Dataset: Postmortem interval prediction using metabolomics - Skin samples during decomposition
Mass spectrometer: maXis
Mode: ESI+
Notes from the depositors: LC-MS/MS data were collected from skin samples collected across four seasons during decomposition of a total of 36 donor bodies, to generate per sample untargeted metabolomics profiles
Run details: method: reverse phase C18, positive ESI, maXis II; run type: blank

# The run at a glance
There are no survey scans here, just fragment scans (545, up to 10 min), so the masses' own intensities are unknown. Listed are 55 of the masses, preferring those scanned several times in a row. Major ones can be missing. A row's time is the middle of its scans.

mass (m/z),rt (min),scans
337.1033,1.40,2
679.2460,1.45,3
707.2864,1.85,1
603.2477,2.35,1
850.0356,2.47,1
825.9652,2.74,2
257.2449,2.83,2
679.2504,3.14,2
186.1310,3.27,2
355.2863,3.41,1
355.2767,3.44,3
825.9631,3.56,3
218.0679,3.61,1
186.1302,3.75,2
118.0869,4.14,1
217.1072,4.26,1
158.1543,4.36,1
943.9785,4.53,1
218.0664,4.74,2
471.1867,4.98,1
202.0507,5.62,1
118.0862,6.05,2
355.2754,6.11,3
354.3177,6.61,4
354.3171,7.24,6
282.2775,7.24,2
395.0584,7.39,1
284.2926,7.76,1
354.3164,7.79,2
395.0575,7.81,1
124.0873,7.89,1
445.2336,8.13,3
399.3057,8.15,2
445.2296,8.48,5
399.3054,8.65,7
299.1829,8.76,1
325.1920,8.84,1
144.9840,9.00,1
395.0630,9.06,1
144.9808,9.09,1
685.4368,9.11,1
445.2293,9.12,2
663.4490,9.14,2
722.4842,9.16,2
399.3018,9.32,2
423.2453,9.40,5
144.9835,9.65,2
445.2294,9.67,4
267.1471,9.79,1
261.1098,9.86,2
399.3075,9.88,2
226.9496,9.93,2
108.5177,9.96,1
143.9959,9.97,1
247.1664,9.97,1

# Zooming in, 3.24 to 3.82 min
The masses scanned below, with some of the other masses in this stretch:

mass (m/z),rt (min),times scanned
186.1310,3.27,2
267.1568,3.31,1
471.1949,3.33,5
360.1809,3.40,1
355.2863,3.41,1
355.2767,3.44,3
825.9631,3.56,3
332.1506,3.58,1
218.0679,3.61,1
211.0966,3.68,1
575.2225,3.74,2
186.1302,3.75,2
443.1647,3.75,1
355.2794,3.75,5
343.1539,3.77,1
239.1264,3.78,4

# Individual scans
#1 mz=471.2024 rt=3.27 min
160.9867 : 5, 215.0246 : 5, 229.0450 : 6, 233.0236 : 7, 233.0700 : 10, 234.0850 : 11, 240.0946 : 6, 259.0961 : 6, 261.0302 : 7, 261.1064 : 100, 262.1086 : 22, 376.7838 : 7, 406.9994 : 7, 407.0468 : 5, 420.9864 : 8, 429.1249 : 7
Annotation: Best ion formula, uncertain: C24H32NaO8+. This scan alone may not settle the call. Much of the strong signal is not assigned to this ion.

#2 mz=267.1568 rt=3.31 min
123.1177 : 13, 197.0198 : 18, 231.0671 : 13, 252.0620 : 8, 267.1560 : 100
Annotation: Best ion formula, uncertain: C15H23O4+. This scan alone may not settle the call.

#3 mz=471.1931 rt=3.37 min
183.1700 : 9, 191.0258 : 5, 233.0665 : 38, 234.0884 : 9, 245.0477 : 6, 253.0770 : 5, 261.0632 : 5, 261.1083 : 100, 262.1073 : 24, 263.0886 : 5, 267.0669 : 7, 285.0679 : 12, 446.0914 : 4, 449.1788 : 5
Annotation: Best ion formula, uncertain: C24H32NaO8+. This scan alone may not settle the call. Confidence 0.72.
Peaks: m/z 261.1083 C13H18NaO4+; m/z 261.0632 C10H13O8+; m/z 233.0665 C9H13O7+

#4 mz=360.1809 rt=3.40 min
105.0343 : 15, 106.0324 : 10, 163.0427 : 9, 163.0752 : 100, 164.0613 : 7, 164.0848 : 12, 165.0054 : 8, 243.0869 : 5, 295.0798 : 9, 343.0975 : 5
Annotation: Likely Di(propylene glycol) dibenzoate, CC(COCC(C)OC(=O)c1ccccc1)OC(=O)c1ccccc1 or a close isomer (C20H22O5, [M+NH4]+). Confidence 0.82. Class: Benzene and substituted derivatives.
Peaks: m/z 163.0752 C10H11O2+; m/z 105.0343 C7H5O+
Candidates for C20H22O5 [M+NH4]+, with the chance of each: Di(propylene glycol) dibenzoate, CC(COCC(C)OC(=O)c1ccccc1)OC(=O)c1ccccc1, p=49%; 2-(2-benzoyloxypropoxy)propyl benzoate, CC(COC(=O)c1ccccc1)OCC(C)OC(=O)c1ccccc1, p=21%; 2-(1-benzoyloxypropan-2-yloxy)propyl benzoate, CC(COC(=O)c1ccccc1)OC(C)COC(=O)c1ccccc1, p=11%; 3-(3-benzoyloxypropoxy)propyl benzoate, O=C(OCCCOCCCOC(=O)c1ccccc1)c1ccccc1, p=9%; other, p=10%

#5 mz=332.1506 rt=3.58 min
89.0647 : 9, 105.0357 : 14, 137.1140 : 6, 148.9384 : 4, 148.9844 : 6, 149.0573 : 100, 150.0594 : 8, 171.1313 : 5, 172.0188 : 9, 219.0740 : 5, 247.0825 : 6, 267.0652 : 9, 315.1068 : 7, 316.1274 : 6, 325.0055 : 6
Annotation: Composition C18H22NO5+; not identified further. This scan alone may not settle the call. Much of the strong signal is not assigned to this ion.

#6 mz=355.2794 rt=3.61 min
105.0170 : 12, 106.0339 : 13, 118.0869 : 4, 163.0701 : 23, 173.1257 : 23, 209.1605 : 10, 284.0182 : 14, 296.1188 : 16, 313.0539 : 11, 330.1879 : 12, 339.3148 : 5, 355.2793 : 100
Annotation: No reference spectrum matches. No formula scored well. Low-mass fragments fit 118.0869 C5H12NO2+, 105.0170 C3H5O4+.

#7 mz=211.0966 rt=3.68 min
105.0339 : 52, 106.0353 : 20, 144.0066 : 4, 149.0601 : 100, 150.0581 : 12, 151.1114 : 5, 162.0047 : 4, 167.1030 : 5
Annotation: Likely 2-(2-Hydroxyethoxy)ethyl benzoate, O=C(OCCOCCO)c1ccccc1 (C11H14O4, [M+H]+). Confidence 0.75. Class: Benzene and substituted derivatives.
Peaks: m/z 149.0601 C9H9O2+ (*CCOC(=O)c1ccccc1); m/z 105.0339 C7H5O+ benzoyl
Candidates for C11H14O4 [M+H]+, with the chance of each: 2-(2-Hydroxyethoxy)ethyl benzoate, O=C(OCCOCCO)c1ccccc1, p=75%; other, p=25%

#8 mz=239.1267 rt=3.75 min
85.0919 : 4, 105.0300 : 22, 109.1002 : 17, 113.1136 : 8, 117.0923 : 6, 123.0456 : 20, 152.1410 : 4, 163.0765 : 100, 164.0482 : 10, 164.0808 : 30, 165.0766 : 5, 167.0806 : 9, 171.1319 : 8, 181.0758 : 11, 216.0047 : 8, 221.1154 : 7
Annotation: Ion C13H19O4+, likely [M+H]+ of C13H18O4; structure open. Confidence 0.92. Class: Benzene and substituted derivatives. This scan alone may not settle the call.
Peaks: m/z 221.1154 C13H17O3+; m/z 163.0765 C10H11O2+; m/z 123.0456 C7H7O2+; m/z 117.0923 C6H13O2+; m/z 109.1002 C8H13+

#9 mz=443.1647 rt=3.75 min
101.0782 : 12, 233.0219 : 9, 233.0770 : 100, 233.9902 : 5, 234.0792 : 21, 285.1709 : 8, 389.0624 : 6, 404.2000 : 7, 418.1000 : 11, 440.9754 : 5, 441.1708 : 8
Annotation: Best ion formula, uncertain: C22H28NaO8+. This scan alone may not settle the call. Confidence 0.86.
Peaks: m/z 285.1709 C15H25O5+; m/z 233.0770 C11H14NaO4+

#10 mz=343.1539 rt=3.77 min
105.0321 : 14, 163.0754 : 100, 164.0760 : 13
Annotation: Tentatively Di(propylene glycol) dibenzoate, CC(COCC(C)OC(=O)c1ccccc1)OC(=O)c1ccccc1 (C20H22O5, [M+H]+). This scan alone may not settle the call. Confidence 0.53.
Peaks: m/z 163.0754 C10H11O2+; m/z 105.0321 C7H5O+
Candidates for C20H22O5 [M+H]+, with the chance of each: Di(propylene glycol) dibenzoate, CC(COCC(C)OC(=O)c1ccccc1)OC(=O)c1ccccc1, p=53%; 2-(2-benzoyloxypropoxy)propyl benzoate, CC(COC(=O)c1ccccc1)OCC(C)OC(=O)c1ccccc1, p=5%; 3-(3-benzoyloxypropoxy)propyl benzoate, O=C(OCCCOCCCOC(=O)c1ccccc1)c1ccccc1, p=5%; other, p=37%

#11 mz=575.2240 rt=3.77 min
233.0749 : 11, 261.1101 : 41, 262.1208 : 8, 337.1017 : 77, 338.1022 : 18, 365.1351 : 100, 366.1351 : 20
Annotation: Ion C31H36NaO9+, likely [M+Na]+ of C31H36O9; structure open. Confidence 0.78.
Peaks: m/z 337.1017 C18H18NaO5+

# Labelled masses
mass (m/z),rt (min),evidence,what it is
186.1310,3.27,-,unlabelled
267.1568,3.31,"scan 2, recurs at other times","tentatively C15H23O4+ (perhaps background, or a peak's tail)"
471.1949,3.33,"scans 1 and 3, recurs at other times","tentatively C24H32NaO8+ (the spectrum may be mixed) (perhaps background, or a peak's tail)"
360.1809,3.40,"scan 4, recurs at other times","likely Di(propylene glycol) dibenzoate or an isomer, C20H22O5 [M+NH4]+, usually a lab contaminant (perhaps background, or a peak's tail)"
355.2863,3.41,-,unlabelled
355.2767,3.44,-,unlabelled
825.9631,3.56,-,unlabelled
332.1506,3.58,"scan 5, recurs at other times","probably C18H22NO5+ (the spectrum may be mixed) (perhaps background, or a peak's tail)"
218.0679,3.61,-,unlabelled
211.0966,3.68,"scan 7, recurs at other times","likely 2-(2-Hydroxyethoxy)ethyl benzoate, C11H14O4 [M+H]+, usually a lab contaminant (perhaps background, or a peak's tail)"
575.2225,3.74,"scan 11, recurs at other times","probably C31H36O9 [M+Na]+ (perhaps background, or a peak's tail)"
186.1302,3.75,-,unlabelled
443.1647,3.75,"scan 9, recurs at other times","tentatively C22H28NaO8+ (perhaps background, or a peak's tail)"
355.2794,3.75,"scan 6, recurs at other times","unlabelled (perhaps background, or a peak's tail)"
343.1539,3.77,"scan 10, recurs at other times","tentatively Di(propylene glycol) dibenzoate, C20H22O5 [M+H]+, usually a lab contaminant (perhaps background, or a peak's tail)"
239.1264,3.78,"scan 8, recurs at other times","probably C13H18O4 [M+H]+ (perhaps background, or a peak's tail)"